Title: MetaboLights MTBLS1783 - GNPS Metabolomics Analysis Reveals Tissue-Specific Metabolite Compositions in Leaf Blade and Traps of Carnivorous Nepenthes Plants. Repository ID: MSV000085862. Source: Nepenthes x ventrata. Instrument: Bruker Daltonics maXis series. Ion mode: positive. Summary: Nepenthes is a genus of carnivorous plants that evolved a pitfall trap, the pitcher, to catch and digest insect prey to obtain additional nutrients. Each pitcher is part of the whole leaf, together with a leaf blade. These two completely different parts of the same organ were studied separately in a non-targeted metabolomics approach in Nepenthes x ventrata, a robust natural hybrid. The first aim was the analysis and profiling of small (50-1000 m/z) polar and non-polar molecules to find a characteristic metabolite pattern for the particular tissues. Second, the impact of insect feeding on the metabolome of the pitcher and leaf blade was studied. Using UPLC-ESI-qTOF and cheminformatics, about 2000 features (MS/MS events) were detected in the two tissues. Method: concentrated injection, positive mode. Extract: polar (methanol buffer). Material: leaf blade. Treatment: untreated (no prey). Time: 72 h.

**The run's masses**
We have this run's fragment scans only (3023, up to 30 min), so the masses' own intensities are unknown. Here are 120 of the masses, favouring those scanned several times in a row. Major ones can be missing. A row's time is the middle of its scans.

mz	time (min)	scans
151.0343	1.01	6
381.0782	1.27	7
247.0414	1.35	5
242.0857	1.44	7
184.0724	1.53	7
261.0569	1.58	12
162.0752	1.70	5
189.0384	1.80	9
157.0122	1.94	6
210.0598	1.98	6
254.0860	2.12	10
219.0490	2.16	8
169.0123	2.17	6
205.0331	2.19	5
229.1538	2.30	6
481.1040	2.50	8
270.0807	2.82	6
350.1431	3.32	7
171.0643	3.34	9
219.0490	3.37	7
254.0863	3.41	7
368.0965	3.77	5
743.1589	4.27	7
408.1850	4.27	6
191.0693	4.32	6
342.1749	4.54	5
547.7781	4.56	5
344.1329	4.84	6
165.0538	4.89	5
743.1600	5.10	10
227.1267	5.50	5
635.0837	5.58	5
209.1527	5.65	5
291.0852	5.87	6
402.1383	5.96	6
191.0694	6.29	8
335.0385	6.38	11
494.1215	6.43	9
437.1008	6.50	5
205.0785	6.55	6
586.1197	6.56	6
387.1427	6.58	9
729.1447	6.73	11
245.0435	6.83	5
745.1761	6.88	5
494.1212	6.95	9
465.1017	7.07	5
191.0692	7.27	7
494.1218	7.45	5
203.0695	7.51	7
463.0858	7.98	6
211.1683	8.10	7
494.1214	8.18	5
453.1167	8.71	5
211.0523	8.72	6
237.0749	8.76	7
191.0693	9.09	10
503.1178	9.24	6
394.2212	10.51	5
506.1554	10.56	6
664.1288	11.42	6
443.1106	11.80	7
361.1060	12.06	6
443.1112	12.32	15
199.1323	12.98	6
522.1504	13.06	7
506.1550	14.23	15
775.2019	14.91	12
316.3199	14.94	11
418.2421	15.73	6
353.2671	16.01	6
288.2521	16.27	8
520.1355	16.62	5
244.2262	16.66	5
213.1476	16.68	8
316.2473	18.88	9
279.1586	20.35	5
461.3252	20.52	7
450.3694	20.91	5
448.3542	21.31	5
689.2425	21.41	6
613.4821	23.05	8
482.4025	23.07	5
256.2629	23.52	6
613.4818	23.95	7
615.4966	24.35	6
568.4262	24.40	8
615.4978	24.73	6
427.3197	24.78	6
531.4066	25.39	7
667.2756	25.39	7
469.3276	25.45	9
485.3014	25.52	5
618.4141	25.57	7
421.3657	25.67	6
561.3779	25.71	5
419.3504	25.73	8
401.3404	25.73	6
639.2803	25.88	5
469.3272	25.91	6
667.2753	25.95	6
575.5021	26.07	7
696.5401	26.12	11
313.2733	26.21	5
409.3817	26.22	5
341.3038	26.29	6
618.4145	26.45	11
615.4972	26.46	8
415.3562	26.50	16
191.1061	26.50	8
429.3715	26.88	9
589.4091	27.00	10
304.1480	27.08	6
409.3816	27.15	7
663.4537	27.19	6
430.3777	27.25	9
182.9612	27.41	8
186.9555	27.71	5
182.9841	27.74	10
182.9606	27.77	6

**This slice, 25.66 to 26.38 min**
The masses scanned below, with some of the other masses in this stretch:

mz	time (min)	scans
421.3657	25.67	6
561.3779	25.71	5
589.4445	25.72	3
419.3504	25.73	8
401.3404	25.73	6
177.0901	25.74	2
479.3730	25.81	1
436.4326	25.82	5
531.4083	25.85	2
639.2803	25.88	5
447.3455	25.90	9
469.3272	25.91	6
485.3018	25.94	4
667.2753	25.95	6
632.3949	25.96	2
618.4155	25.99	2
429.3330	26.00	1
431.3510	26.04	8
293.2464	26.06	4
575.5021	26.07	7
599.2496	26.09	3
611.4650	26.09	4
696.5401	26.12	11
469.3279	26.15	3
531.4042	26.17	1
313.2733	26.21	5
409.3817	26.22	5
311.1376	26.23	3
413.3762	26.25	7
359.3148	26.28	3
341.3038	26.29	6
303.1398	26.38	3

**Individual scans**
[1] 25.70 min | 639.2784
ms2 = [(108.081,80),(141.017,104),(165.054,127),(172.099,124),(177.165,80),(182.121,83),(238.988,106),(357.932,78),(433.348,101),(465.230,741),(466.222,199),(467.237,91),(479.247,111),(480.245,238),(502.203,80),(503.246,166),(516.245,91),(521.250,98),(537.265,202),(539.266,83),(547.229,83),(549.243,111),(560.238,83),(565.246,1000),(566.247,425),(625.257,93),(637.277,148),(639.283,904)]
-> Best ion formula, uncertain: C36H39N4O7+. (p = 0.58).
Peak assignments:
639.283: precursor
565.246: C33H33N4O5+ (loss of C3H6O2)
560.238: C31H34N3O7+ (loss of C5H5N)
549.243: C30H35N3O7+•
539.266: C32H35N4O4+
503.246: C34H33NO3+•
466.222: C27H32NO6+
465.230: C34H29N2+
172.099: C11H12N2+•
165.054: C9H9O3+
108.081: C7H10N+

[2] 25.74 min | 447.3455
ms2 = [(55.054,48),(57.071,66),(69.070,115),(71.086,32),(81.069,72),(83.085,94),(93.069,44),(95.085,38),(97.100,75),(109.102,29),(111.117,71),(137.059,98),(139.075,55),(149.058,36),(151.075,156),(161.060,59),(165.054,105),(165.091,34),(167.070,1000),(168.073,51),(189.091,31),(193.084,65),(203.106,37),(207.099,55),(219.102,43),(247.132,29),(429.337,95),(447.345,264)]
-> Composition C28H47O4+; not identified further. (p = 0.91).
Peak assignments:
447.345: precursor
429.337: C28H45O3+ (loss of H2O)
219.102: C13H15O3+
167.070: C9H11O3+
165.054: C9H9O3+
161.060: C10H9O2+
151.075: C9H11O2+
139.075: C8H11O2+
137.059: C8H9O2+
111.117: C8H15+
97.100: C7H13+
93.069: C7H9+
83.085: C6H11+
81.069: C6H9+
69.070: C5H9+
55.054: C4H7+

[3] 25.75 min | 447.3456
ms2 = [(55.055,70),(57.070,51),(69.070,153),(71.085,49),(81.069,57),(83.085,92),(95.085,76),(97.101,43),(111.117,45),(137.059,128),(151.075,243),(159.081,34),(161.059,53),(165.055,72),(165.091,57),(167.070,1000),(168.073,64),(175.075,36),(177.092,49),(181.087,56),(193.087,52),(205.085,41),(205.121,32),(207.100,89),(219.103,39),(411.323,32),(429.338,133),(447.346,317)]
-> Composition C28H47O4+; not identified further. (p = 0.91).
Peak assignments:
447.346: precursor
429.338: C28H45O3+ (loss of H2O)
205.085: C12H13O3+
167.070: C9H11O3+
165.091: C10H13O2+
165.055: C9H9O3+
161.059: C10H9O2+
151.075: C9H11O2+
137.059: C8H9O2+
111.117: C8H15+
97.101: C7H13+
95.085: C7H11+
83.085: C6H11+
81.069: C6H9+
71.085: C5H11+
69.070: C5H9+
57.070: C4H9+
55.055: C4H7+

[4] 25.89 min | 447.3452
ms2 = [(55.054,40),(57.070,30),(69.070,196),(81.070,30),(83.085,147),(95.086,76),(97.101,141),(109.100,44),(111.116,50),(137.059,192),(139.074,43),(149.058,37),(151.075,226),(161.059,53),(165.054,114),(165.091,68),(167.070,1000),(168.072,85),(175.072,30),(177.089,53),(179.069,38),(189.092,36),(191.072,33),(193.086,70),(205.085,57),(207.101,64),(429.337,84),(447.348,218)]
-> Composition C28H47O4+; not identified further. (p = 0.91).
Peak assignments:
447.348: precursor
429.337: C28H45O3+ (loss of H2O)
207.101: C12H15O3+
205.085: C12H13O3+
193.086: C11H13O3+
167.070: C9H11O3+
165.091: C10H13O2+
165.054: C9H9O3+
161.059: C10H9O2+
151.075: C9H11O2+
139.074: C8H11O2+
137.059: C8H9O2+
111.116: C8H15+
109.100: C8H13+
97.101: C7H13+
95.086: C7H11+
83.085: C6H11+
69.070: C5H9+

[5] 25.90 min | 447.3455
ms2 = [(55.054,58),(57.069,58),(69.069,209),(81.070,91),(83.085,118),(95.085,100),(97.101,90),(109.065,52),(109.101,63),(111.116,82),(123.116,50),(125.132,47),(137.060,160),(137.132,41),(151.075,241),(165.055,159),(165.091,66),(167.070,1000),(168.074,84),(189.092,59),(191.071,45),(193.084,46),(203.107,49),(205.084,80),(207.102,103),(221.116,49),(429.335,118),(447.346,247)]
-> Composition C28H47O4+; not identified further. (p = 0.91).
Peak assignments:
447.346: precursor
429.335: C28H45O3+ (loss of H2O)
221.116: C13H17O3+
207.102: C12H15O3+
167.070: C9H11O3+
165.091: C10H13O2+
165.055: C9H9O3+
151.075: C9H11O2+
137.132: C10H17+
137.060: C8H9O2+
125.132: C9H17+
123.116: C9H15+
111.116: C8H15+
109.101: C8H13+
109.065: C7H9O+
97.101: C7H13+
95.085: C7H11+
83.085: C6H11+
81.070: C6H9+
69.069: C5H9+
57.069: C4H9+
55.054: C4H7+

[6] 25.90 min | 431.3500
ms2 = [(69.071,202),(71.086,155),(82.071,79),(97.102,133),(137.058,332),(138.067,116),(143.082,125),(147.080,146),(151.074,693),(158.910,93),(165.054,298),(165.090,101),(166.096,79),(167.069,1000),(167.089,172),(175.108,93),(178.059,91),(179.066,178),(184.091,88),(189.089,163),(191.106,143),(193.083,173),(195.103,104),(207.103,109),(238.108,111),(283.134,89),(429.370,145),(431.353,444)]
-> Best ion formula, uncertain: C28H47O3+.

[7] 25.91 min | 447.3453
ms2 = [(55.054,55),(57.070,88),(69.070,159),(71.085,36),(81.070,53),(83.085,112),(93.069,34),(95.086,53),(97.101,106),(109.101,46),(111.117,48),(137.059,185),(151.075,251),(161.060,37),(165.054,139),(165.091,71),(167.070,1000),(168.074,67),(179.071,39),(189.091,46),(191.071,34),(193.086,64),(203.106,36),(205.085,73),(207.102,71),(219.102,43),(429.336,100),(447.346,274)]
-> Composition C28H47O4+; not identified further. (p = 0.91).
Peak assignments:
447.346: precursor
429.336: C28H45O3+ (loss of H2O)
219.102: C13H15O3+
207.102: C12H15O3+
205.085: C12H13O3+
193.086: C11H13O3+
189.091: C12H13O2+
167.070: C9H11O3+
165.091: C10H13O2+
165.054: C9H9O3+
151.075: C9H11O2+
137.059: C8H9O2+
111.117: C8H15+
109.101: C8H13+
97.101: C7H13+
95.086: C7H11+
83.085: C6H11+
81.070: C6H9+
69.070: C5H9+
57.070: C4H9+
55.054: C4H7+

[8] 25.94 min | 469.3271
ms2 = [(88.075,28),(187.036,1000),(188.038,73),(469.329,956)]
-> Composition C28H46NaO4+; not identified further. Another ion of the same compound would help confirm this. (p = 0.96).
Peak assignments:
469.329: precursor
187.036: C9H8NaO3+

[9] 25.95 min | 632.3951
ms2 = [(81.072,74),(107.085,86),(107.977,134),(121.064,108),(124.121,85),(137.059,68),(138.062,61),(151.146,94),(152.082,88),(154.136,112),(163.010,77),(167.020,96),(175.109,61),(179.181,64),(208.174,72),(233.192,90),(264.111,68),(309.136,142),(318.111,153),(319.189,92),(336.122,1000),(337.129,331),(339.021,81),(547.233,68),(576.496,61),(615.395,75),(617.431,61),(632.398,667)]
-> Small ions: 107.085 C8H11+. No formula scored well. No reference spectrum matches.

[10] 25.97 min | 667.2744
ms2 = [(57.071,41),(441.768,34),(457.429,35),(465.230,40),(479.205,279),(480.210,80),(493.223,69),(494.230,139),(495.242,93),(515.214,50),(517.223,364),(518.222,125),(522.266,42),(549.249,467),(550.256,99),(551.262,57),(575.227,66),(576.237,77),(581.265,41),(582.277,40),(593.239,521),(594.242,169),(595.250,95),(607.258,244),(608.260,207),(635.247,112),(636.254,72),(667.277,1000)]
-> Best ion formula, uncertain: C37H39N4O8+. The call may need more than this one scan. (p = 0.59).
Peak assignments:
667.277: precursor
636.254: C36H36N4O7+•
635.247: C36H35N4O7+ (loss of CH4O)
593.239: C34H33N4O6+ (loss of C3H6O2)
581.265: C35H37N2O6+ (loss of C2H2N2O2)
576.237: C36H34NO6+ (loss of CH5N3O2)
575.227: C34H31N4O5+ (loss of C3H8O3)
518.222: C36H28N3O+
465.230: C34H29N2+

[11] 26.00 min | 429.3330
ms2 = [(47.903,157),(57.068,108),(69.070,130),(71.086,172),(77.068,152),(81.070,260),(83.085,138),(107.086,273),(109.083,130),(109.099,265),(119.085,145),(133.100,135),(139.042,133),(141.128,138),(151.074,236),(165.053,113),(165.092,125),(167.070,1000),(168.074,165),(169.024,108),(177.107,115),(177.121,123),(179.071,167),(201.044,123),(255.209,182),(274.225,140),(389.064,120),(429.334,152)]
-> Best ion formula, uncertain: C28H45O3+. Another ion of the same compound would help confirm this. (p = 0.52).
Peak assignments:
429.334: precursor
255.209: C19H27+
167.070: C9H11O3+
141.128: C9H17O+
133.100: C10H13+
119.085: C9H11+
107.086: C8H11+
83.085: C6H11+
81.070: C6H9+
71.086: C5H11+
69.070: C5H9+

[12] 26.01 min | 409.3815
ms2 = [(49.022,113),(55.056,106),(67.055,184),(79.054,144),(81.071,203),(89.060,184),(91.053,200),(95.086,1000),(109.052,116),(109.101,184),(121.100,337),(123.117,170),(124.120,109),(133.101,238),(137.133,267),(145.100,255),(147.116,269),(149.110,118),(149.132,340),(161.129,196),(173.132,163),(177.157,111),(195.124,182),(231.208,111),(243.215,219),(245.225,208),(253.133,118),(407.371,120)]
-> Composition C30H49+; not identified further.

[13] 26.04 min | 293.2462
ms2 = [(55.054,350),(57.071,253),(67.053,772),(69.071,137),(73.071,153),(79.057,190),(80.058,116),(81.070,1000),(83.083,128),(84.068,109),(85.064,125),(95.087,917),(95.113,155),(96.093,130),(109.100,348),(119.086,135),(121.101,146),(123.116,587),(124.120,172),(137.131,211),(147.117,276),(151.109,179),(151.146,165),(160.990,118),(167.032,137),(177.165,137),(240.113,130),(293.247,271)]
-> Composition C19H33O2+; not identified further.

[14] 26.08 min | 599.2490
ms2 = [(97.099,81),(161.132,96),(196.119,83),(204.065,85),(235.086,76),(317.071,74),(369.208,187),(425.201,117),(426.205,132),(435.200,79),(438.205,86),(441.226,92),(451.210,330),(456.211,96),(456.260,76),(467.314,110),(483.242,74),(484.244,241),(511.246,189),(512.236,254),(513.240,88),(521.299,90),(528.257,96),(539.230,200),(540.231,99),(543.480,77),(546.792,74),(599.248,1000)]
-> Neutral losses: C2H4O2 to 539.230. Small ions: 161.132 C12H17+. No formula scored well. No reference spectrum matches.

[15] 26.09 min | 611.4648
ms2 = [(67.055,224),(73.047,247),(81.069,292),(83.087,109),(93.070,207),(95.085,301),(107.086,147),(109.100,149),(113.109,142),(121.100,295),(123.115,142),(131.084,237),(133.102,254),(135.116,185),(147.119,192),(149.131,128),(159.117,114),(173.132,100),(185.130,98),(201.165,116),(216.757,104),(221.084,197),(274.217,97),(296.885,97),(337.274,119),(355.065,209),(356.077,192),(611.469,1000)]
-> Best ion formula, uncertain: C39H63O5+.

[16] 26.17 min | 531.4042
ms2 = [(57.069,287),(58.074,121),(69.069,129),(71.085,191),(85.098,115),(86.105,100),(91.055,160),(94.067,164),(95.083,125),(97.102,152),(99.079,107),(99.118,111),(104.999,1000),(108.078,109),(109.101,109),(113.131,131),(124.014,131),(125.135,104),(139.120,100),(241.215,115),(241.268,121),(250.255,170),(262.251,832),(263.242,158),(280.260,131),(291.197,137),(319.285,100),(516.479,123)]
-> Composition C30H59O5S+; not identified further. A better scan would help confirm this. Much of the strong signal is not assigned to this ion.

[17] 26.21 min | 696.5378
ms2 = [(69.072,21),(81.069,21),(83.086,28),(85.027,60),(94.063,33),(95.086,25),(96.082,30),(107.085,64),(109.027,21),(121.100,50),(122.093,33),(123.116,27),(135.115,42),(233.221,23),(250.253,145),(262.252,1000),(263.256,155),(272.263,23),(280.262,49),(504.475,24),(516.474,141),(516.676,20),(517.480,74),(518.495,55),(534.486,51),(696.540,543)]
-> C40H74NO8+; most likely C40H73NO8 as [M+H]+. No structure assigned. (p = 0.94). Class: Sphingolipids.
Peak assignments:
696.540: precursor
534.486: C34H64NO3+
518.495: C34H64NO2+
517.480: C31H65O5+
280.262: C18H34NO+
262.252: C18H32N+
250.253: C17H32N+
121.100: C9H13+
107.085: C8H11+

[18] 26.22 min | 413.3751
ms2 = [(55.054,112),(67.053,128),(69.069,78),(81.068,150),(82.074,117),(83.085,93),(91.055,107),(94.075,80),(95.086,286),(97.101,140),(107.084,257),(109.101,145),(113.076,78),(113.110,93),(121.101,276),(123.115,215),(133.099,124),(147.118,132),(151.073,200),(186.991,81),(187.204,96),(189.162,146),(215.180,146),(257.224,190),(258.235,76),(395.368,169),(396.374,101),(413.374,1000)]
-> Best ion formula, uncertain: C29H49O+.

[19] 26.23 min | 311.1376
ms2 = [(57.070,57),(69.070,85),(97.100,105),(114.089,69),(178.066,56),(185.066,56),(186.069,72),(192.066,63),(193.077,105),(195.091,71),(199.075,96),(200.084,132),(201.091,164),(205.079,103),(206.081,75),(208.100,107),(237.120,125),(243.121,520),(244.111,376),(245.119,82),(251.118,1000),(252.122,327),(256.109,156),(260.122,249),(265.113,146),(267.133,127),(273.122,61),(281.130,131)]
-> [M+H]+ of C18H18N2O3; a weak lead is Orantinib, Cc1[nH]c(C=C2C(O)=Nc3ccccc32)c(C)c1CCC(=O)O or something close to it.

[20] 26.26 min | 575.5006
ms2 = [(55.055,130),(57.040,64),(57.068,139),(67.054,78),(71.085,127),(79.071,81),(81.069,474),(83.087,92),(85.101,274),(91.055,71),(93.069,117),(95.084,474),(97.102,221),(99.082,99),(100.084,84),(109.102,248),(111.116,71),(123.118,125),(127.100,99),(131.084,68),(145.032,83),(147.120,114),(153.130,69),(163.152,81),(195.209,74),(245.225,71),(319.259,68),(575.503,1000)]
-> Composition C37H67O4+; not identified further. A better scan would help confirm this.

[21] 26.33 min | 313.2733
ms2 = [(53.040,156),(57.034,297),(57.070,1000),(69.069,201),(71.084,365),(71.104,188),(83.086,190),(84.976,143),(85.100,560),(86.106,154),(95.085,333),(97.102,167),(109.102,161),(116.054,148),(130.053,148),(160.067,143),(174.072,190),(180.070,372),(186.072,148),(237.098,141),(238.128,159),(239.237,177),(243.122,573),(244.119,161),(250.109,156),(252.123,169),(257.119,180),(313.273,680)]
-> A weak lead: MG 16:0, C19H38O4, [M+H-H2O]+. Much of the strong signal is not assigned to this ion.

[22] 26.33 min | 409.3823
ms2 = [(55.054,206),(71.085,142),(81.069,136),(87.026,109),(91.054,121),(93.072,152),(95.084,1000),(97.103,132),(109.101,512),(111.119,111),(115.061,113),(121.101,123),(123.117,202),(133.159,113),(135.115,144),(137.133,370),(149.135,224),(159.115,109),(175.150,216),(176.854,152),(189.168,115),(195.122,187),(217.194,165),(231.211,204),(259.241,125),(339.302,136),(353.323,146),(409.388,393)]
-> Best ion formula, uncertain: C30H49+. (p = 0.87).
Peak assignments:
259.241: C19H31+
231.211: C17H27+
217.194: C16H25+
123.117: C9H15+
121.101: C9H13+
109.101: C8H13+
95.084: C7H11+
91.054: C7H7+
81.069: C6H9+
71.085: C5H11+
55.054: C4H7+

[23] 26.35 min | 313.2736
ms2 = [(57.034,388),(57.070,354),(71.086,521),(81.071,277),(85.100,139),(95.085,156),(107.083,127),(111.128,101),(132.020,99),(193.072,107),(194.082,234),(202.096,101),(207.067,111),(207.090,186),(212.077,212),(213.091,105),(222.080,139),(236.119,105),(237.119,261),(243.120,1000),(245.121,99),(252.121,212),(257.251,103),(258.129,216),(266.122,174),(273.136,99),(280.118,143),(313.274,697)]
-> Composition C19H37O3+; not identified further. A better scan would help confirm this. Much of the strong signal is not assigned to this ion.

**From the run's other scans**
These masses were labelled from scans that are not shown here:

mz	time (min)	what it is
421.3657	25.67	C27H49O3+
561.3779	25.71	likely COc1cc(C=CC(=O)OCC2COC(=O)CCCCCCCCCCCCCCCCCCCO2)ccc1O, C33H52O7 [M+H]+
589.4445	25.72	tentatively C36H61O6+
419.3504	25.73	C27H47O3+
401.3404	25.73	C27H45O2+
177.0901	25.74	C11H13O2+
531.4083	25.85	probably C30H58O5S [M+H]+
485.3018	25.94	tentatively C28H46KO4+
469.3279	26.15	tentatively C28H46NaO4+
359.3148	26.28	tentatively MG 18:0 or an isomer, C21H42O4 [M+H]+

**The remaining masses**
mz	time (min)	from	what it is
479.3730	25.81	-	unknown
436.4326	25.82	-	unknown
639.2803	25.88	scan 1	tentatively C36H39N4O7+
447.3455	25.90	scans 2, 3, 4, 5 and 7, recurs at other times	C28H47O4+ (perhaps background, or a peak's tail)
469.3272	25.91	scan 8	probably C28H46NaO4+
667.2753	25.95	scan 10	tentatively C37H39N4O8+
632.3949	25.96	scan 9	unknown
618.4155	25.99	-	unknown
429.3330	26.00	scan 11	tentatively C28H45O3+
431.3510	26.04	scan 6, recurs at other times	tentatively C28H47O3+ (perhaps background, or a peak's tail)
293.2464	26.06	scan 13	probably C19H33O2+
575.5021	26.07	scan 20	probably C37H67O4+
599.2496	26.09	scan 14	unknown
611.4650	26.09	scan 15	tentatively C39H63O5+
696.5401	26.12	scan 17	probably C40H73NO8 [M+H]+
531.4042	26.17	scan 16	probably C30H59O5S+ (the spectrum may be mixed)
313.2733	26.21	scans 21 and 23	tentatively MG 16:0, C19H38O4 [M+H-H2O]+ (the spectrum may be mixed)
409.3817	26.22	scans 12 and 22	probably C30H49+
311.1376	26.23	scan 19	tentatively Orantinib or an isomer, C18H18N2O3 [M+H]+
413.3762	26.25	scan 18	tentatively C29H49O+
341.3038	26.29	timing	probably [M+H-H2O]+ of the molecule that gives 359.3148 (tentatively MG 18:0 or an isomer)
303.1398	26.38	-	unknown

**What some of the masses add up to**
- At 26.28 min, 2 masses probably come from one molecule, tentatively MG 18:0 or an isomer (C21H42O4): 359.3148 [M+H]+ and 341.3038 [M+H-H2O]+.